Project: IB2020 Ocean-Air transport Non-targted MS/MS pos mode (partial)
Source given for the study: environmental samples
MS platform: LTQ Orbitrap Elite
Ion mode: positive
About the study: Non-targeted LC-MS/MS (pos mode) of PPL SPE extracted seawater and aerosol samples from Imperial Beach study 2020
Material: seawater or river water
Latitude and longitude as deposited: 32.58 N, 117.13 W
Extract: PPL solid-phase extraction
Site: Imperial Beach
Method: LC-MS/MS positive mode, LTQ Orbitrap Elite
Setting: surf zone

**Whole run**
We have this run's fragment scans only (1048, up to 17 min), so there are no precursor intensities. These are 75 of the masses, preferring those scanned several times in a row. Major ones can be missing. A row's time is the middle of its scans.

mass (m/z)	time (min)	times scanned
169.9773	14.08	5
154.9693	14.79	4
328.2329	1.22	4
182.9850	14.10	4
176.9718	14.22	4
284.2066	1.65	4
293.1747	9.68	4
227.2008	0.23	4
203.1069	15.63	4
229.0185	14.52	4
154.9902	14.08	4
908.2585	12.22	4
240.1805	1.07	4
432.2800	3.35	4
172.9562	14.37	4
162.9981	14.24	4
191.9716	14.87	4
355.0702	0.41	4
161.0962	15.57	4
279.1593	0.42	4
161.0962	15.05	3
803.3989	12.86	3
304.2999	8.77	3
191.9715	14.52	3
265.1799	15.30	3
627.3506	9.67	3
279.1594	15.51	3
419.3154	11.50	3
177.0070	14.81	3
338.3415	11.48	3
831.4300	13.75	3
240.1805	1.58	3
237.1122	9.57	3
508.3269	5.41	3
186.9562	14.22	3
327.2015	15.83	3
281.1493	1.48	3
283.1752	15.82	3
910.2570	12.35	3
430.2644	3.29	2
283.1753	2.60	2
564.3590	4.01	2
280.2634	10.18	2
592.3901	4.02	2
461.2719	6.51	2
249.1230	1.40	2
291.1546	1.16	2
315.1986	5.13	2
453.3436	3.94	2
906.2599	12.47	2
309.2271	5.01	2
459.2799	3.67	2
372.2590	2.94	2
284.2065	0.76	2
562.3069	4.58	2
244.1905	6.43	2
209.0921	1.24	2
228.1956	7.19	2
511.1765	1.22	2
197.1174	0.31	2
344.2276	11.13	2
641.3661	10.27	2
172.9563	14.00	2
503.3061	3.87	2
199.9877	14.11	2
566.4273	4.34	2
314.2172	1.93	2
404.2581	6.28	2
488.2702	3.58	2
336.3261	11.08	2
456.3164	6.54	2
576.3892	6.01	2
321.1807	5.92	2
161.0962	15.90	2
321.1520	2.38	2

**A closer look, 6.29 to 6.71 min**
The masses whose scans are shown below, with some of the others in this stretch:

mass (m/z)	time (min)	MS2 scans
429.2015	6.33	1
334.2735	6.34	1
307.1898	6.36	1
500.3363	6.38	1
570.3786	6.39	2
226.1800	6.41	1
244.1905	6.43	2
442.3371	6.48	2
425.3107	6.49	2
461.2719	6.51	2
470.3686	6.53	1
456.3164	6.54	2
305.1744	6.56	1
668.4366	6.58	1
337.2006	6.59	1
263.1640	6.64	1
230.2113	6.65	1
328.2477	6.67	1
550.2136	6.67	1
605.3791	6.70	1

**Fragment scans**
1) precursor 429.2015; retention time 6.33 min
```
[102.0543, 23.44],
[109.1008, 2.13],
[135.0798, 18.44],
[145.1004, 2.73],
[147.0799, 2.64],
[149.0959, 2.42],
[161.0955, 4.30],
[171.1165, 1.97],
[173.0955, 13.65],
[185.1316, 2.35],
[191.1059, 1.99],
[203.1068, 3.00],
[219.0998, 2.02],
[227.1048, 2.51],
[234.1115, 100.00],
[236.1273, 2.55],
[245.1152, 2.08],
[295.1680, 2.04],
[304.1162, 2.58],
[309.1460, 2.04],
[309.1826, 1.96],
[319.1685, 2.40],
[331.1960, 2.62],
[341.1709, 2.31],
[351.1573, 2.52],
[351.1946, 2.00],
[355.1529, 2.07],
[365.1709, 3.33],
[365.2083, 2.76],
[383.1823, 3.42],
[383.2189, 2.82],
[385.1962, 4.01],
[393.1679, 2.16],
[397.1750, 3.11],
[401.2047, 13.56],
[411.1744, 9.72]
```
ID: C23H29N2O6+; most likely C23H28N2O6 as [M+H]+. No structure assigned. Confidence 0.80.
Chance of each structure for C23H28N2O6 [M+H]+:
CC(C)(c1ccc(OCC(O)CNC=O)cc1)c1ccc(OCC2CNC(=O)O2)cc1 (in silico) 0.15
something else 0.85
Assigned peaks:
m/z 401.2047 C22H29N2O5+ loss of CO
m/z 234.1115 C13H16NO3+ loss of C10H13NO3
m/z 173.0955 C12H13O+
m/z 161.0955 C11H13O+
m/z 135.0798 C9H11O+
m/z 102.0543 C4H8NO2+

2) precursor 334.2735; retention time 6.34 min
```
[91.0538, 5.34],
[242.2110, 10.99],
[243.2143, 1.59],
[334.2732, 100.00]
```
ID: C21H36NO2+; most likely C21H36NO2 as [M]+. No structure assigned. Confidence 0.94.
Chance of each structure for C21H36NO2 [M]+:
C[N+](C)(CCCCCCCCCCCC(=O)O)Cc1ccccc1 (in silico) 0.15
benzyl-(2-decoxy-2-oxoethyl)-dimethylazanium, CCCCCCCCCCOC(=O)C[N+](C)(C)Cc1ccccc1 0.05
something else 0.80
Assigned peaks:
m/z 334.2732 C21H36NO2+ precursor
m/z 242.2110 C14H28NO2+ loss of C7H8
m/z 91.0538 C7H7+

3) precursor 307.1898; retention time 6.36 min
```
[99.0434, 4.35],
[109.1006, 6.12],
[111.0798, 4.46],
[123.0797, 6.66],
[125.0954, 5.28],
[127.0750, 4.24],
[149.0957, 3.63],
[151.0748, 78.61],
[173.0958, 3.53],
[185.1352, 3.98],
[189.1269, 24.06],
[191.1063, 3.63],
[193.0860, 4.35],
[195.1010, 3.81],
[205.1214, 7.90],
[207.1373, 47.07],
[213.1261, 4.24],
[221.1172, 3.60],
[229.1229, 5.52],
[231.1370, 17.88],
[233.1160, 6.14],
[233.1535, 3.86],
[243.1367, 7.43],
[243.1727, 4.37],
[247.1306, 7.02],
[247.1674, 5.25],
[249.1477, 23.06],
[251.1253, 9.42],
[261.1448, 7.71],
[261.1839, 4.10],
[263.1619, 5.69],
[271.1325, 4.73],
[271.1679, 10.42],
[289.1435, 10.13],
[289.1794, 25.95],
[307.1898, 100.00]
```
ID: Composition C18H27O4+; not identified further. Confidence 0.98.
Assigned peaks:
m/z 307.1898 C18H27O4+ precursor
m/z 289.1794 C18H25O3+ loss of H2O
m/z 271.1679 C18H23O2+ loss of 2 H2O
m/z 261.1839 C17H25O2+ loss of CH2O2
m/z 249.1477 C15H21O3+ loss of C3H6O
m/z 247.1674 C16H23O2+ loss of C2H4O2
m/z 243.1727 C17H23O+ loss of CH2O2 + H2O
m/z 243.1367 C16H19O2+
m/z 233.1535 C15H21O2+ loss of C3H6O2
m/z 233.1160 C14H17O3+ loss of C4H10O
m/z 231.1370 C15H19O2+ loss of C3H8O2
m/z 221.1172 C13H17O3+ loss of C5H10O
m/z 213.1261 C15H17O+
m/z 207.1373 C13H19O2+ loss of C5H8O2
m/z 205.1214 C13H17O2+ loss of C5H10O2
m/z 195.1010 C11H15O3+ loss of C7H12O
m/z 193.0860 C11H13O3+ loss of C7H14O
m/z 191.1063 C12H15O2+ loss of C6H12O2
m/z 189.1269 C13H17O+ loss of C5H10O3
m/z 173.0958 C12H13O+ loss of C6H14O3
m/z 151.0748 C9H11O2+ loss of C9H16O2
m/z 149.0957 C10H13O+ loss of C8H14O3
m/z 127.0750 C7H11O2+ loss of C11H16O2
m/z 125.0954 C8H13O+ loss of C10H14O3
m/z 123.0797 C8H11O+ loss of C10H16O3
m/z 111.0798 C7H11O+ loss of C11H16O3
m/z 109.1006 C8H13+ loss of C10H14O4
m/z 99.0434 C5H7O2+

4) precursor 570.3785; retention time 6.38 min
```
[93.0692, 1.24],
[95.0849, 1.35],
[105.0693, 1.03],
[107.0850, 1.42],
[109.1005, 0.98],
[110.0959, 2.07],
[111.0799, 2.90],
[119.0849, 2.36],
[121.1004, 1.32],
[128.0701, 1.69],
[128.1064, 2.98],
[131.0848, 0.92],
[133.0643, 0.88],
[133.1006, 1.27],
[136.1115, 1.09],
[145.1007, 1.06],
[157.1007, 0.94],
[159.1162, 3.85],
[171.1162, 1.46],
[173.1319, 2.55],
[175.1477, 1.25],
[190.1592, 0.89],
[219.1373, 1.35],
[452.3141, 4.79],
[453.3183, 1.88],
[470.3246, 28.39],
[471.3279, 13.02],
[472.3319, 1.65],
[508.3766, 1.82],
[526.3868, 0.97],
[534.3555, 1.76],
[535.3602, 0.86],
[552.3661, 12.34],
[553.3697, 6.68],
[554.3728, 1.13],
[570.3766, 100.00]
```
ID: Composition C34H52NO6+; not identified further. Confidence 0.93.
Assigned peaks:
m/z 570.3766 C34H52NO6+ precursor
m/z 552.3661 C34H50NO5+ loss of H2O
m/z 534.3555 C34H48NO4+ loss of 2 H2O
m/z 508.3766 C33H50NO3+ loss of CH2O3
m/z 470.3246 C29H44NO4+ loss of C5H8O2
m/z 452.3141 C29H42NO3+ loss of C5H10O3
m/z 219.1373 C14H19O2+
m/z 175.1477 C13H19+
m/z 173.1319 C13H17+
m/z 171.1162 C13H15+
m/z 159.1162 C12H15+
m/z 133.1006 C10H13+
m/z 128.1064 C7H14NO+
m/z 128.0701 C6H10NO2+
m/z 121.1004 C9H13+
m/z 119.0849 C9H11+
m/z 111.0799 C7H11O+
m/z 110.0959 C7H12N+
m/z 107.0850 C8H11+
m/z 95.0849 C7H11+
m/z 93.0692 C7H9+

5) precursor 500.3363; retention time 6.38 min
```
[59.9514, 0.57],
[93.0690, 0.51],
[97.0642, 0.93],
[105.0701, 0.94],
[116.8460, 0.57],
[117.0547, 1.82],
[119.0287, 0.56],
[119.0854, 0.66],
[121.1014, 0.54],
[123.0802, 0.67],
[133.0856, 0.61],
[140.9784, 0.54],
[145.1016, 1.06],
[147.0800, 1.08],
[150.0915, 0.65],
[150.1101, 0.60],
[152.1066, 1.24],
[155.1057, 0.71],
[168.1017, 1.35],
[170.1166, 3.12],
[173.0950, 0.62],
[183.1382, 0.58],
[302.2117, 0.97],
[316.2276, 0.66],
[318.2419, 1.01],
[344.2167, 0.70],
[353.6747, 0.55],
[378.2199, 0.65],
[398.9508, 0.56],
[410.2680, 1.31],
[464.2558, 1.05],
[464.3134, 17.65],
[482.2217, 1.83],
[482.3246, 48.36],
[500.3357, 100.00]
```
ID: Composition C30H46NO5+; not identified further. Confidence 1.00.
Assigned peaks:
m/z 500.3357 C30H46NO5+ precursor
m/z 482.3246 C30H44NO4+ loss of H2O
m/z 464.3134 C30H42NO3+ loss of 2 H2O
m/z 170.1166 C9H16NO2+

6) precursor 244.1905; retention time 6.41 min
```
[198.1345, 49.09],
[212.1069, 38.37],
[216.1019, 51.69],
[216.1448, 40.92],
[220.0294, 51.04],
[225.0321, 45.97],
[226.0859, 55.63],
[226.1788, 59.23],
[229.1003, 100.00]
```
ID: Ion formula probably C13H26NO3+. This scan alone may not settle the call.

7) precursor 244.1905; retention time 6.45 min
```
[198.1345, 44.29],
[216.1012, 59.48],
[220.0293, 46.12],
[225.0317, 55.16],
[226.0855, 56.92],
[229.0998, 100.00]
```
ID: Ion formula probably C13H26NO3+. This scan alone may not settle the call.

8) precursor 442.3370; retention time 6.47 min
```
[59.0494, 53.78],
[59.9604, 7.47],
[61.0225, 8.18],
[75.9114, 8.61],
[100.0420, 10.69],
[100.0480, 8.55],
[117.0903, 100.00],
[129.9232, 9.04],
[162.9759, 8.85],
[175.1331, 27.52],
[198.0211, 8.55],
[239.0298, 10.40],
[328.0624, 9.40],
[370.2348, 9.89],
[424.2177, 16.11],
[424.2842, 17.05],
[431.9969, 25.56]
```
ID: Likely PPG (7), CC(O)COC(C)COC(C)COC(C)COC(C)COC(C)COC(C)CO (C21H44O8, [M+NH4]+). Confidence 0.81. Class: Organooxygen compounds. This scan alone may not settle the call.
Chance of each structure for C21H44O8 [M+NH4]+:
PPG (7), CC(O)COC(C)COC(C)COC(C)COC(C)COC(C)COC(C)CO 0.81
something else 0.19
Assigned peaks:
m/z 175.1331 C9H19O3+
m/z 117.0903 C6H13O2+
m/z 59.0494 C3H7O+

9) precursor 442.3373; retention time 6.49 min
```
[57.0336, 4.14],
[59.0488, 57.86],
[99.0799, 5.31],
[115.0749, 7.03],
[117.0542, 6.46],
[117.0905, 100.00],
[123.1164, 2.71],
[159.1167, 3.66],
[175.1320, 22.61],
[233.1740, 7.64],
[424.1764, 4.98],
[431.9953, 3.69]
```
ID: Likely PPG (7), CC(O)COC(C)COC(C)COC(C)COC(C)COC(C)COC(C)CO (C21H44O8, [M+NH4]+). Confidence 0.85.
Chance of each structure for C21H44O8 [M+NH4]+:
PPG (7), CC(O)COC(C)COC(C)COC(C)COC(C)COC(C)COC(C)CO 0.85
CC(O)COCC(C)OCC(C)OCC(C)OCC(C)OCC(C)OCC(C)O 0.03
something else 0.12
Assigned peaks:
m/z 233.1740 C12H25O4+
m/z 175.1320 C9H19O3+
m/z 117.0905 C6H13O2+
m/z 117.0542 C5H9O3+
m/z 115.0749 C6H11O2+
m/z 99.0799 C6H11O+
m/z 59.0488 C3H7O+
m/z 57.0336 C3H5O+

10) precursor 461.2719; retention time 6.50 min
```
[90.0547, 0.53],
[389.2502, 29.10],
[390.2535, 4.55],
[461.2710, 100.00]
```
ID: C21H42NaO9+; most likely C21H42O9 as [M+Na]+. No structure assigned. This scan alone may not settle the call. Confidence 0.92.
Chance of each structure for C21H42O9 [M+Na]+:
CCCCCCOCCOCCOCCOCCOCCOCCOCCC(=O)O 0.42
CC(O)COC(C)COC(C)COC(C)COC(C)COC(C)COCCC(=O)O 0.06
something else 0.52
Assigned peaks:
m/z 461.2710 C21H42NaO9+ precursor
m/z 389.2502 C18H38NaO7+ loss of C3H4O2

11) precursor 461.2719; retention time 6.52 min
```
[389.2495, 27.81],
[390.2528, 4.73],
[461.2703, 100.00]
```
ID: [M+Na]+ of C21H42O9; a weak lead is CCCCCCOCCOCCOCCOCCOCCOCCOCCC(=O)O or something close to it. Confidence 0.51.
Chance of each structure for C21H42O9 [M+Na]+:
CCCCCCOCCOCCOCCOCCOCCOCCOCCC(=O)O 0.38
CC(O)COC(C)COC(C)COC(C)COC(C)COC(C)COCCC(=O)O 0.17
CC(O)COC(C)COC(C)COC(C)COC(C)COC(C)COC(C)C(=O)O (in silico) 0.03
something else 0.42
Assigned peaks:
m/z 461.2703 C21H42NaO9+ precursor
m/z 389.2495 C18H38NaO7+ loss of C3H4O2

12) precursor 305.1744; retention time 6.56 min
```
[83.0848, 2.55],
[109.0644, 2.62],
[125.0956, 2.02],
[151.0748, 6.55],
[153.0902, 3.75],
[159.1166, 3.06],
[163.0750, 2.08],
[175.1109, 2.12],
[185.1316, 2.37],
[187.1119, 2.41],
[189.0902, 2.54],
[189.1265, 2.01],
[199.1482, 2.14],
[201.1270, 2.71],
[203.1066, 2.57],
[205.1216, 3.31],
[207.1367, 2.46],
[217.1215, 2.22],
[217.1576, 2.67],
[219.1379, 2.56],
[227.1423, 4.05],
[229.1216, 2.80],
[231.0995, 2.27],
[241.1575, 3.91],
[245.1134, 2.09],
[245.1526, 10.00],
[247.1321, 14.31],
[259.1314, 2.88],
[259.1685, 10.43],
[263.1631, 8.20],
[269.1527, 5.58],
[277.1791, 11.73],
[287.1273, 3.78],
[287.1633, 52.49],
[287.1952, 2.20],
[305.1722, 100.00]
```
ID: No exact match. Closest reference: Terrecyclic Acid, C=C1C(=O)CC2C3CCC(C(=O)O)C12CC3(C)C ([M+H]+ 249.1485), shifted by +56.0262 (+C3H4O). Ion C18H25O4+, neutral C18H24O4. Treat the relationship as a lead only.
Assigned peaks:
m/z 305.1722 C18H25O4+ precursor
m/z 287.1633 C18H23O3+ loss of H2O
m/z 277.1791 C17H25O3+ loss of CO
m/z 269.1527 C18H21O2+ loss of 2 H2O
m/z 263.1631 C16H23O3+ loss of C2H2O
m/z 259.1685 C17H23O2+ loss of CH2O2
m/z 245.1526 C16H21O2+ loss of C2H4O2
m/z 241.1575 C17H21O+ loss of CH2O2 + H2O
m/z 229.1216 C15H17O2+ loss of C3H8O2
m/z 227.1423 C16H19O+ loss of C2H6O3
m/z 217.1576 C15H21O+ loss of C3H4O3
m/z 217.1215 C14H17O2+ loss of C4H8O2
m/z 207.1367 C13H19O2+ loss of C5H6O2
m/z 203.1066 C13H15O2+ loss of C5H10O2
m/z 201.1270 C14H17O+ loss of C4H8O3
m/z 189.1265 C13H17O+ loss of C5H8O3
m/z 189.0902 C12H13O2+ loss of C6H12O2
m/z 187.1119 C13H15O+ loss of C5H10O3
m/z 185.1316 C14H17+ loss of C4H8O4
m/z 175.1109 C12H15O+ loss of C6H10O3
m/z 159.1166 C12H15+ loss of C6H10O4
m/z 153.0902 C9H13O2+ loss of C9H12O2
m/z 151.0748 C9H11O2+ loss of C9H14O2
m/z 109.0644 C7H9O+ loss of C11H16O3

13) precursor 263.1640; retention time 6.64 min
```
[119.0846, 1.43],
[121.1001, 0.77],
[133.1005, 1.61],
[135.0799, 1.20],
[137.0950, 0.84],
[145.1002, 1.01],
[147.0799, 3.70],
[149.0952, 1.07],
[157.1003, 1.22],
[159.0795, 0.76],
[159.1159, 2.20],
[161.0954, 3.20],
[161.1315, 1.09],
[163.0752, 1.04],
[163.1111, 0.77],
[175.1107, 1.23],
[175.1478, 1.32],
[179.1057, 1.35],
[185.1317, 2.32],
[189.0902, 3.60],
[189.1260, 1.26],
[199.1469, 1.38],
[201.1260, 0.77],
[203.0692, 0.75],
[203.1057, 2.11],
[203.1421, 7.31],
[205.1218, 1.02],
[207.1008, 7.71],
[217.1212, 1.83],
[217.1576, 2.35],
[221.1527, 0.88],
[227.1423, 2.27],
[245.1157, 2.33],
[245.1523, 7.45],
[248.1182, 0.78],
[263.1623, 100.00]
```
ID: Level 3: related to the [M+H]+ ion of Zerumbone epoxide, CC1=CCCC2(C)OC2CC(C)(C)C=CC1=O, with +CO (+27.9949 Da). Formula C16H22O3, [M+H]+. Treat the relationship as a lead only.
Assigned peaks:
m/z 263.1623 C16H23O3+ precursor
m/z 245.1523 C16H21O2+ loss of H2O
m/z 227.1423 C16H19O+ loss of 2 H2O
m/z 217.1576 C15H21O+ loss of CH2O2
m/z 217.1212 C14H17O2+ loss of C2H6O
m/z 207.1008 C12H15O3+ loss of C4H8
m/z 205.1218 C13H17O2+ loss of C3H6O
m/z 203.1421 C14H19O+ loss of C2H4O2
m/z 203.1057 C13H15O2+ loss of C3H8O
m/z 201.1260 C14H17O+ loss of C2H6O2
m/z 199.1469 C15H19+ loss of CH2O2 + H2O
m/z 189.1260 C13H17O+ loss of C3H6O2
m/z 189.0902 C12H13O2+ loss of C4H10O
m/z 179.1057 C11H15O2+ loss of C5H8O
m/z 175.1478 C13H19+ loss of C3H4O3
m/z 175.1107 C12H15O+ loss of C4H8O2
m/z 163.1111 C11H15O+ loss of C5H8O2
m/z 163.0752 C10H11O2+ loss of C6H12O
m/z 161.1315 C12H17+ loss of C4H6O3
m/z 161.0954 C11H13O+ loss of C5H10O2
m/z 159.1159 C12H15+ loss of C4H8O3
m/z 159.0795 C11H11O+ loss of C5H12O2
m/z 157.1003 C12H13+ loss of C4H10O3
m/z 149.0952 C10H13O+ loss of C6H10O2
m/z 147.0799 C10H11O+ loss of C6H12O2
m/z 145.1002 C11H13+ loss of C5H10O3
m/z 137.0950 C9H13O+ loss of C7H10O2
m/z 135.0799 C9H11O+ loss of C7H12O2
m/z 133.1005 C10H13+ loss of C6H10O3
m/z 121.1001 C9H13+ loss of C7H10O3
m/z 119.0846 C9H11+ loss of C7H12O3

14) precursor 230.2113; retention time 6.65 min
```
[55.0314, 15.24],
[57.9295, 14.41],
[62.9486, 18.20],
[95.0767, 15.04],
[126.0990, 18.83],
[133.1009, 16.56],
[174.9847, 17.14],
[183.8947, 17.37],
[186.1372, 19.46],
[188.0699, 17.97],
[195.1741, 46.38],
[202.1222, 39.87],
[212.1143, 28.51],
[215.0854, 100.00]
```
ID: Ion formula probably C13H28NO2+.

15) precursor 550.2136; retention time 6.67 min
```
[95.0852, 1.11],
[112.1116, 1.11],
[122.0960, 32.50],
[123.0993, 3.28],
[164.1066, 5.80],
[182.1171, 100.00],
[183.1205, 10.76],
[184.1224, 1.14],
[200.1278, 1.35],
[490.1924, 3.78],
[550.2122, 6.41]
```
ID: Small ions: 164.1066 C10H14NO+, 122.0960 C8H12N+. No confident formula. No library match.

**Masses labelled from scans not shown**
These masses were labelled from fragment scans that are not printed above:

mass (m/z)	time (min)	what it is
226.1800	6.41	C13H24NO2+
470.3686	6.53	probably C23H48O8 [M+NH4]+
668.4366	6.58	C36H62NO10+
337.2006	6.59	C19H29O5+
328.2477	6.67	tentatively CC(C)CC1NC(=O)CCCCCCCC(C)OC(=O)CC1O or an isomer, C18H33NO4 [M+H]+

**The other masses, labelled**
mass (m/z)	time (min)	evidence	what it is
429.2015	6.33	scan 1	probably C23H28N2O6 [M+H]+
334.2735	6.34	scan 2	probably C21H36NO2 [M]+
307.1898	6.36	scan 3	C18H27O4+
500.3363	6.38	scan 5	C30H46NO5+
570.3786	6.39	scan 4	C34H52NO6+
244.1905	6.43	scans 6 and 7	tentatively C13H26NO3+
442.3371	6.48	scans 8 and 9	likely PPG (7), C21H44O8 [M+NH4]+, usually a lab contaminant
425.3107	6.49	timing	probably [M+H]+ of the molecule that gives 442.3371 (likely PPG (7)), usually a lab contaminant
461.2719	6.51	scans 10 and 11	tentatively CCCCCCOCCOCCOCCOCCOCCOCCOCCC(=O)O or an isomer, C21H42O9 [M+Na]+, usually a lab contaminant
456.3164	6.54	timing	probably [M+NH4]+ of the molecule that gives 461.2719 (tentatively CCCCCCOCCOCCOCCOCCOCCOCCOCCC(=O)O or an isomer), usually a lab contaminant
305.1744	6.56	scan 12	probably C18H24O4 [M+H]+
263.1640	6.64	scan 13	probably C16H22O3 [M+H]+
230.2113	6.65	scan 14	tentatively C13H28NO2+
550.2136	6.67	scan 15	unknown
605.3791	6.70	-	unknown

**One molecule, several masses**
- At 6.48 min, 2 masses probably come from one molecule, likely PPG (7) (C21H44O8), usually a lab contaminant: 442.3371 [M+NH4]+ and 425.3107 [M+H]+.
- At 6.51 min, 2 masses probably come from one molecule, tentatively CCCCCCOCCOCCOCCOCCOCCOCCOCCC(=O)O or an isomer (C21H42O9), usually a lab contaminant: 461.2719 [M+Na]+ and 456.3164 [M+NH4]+.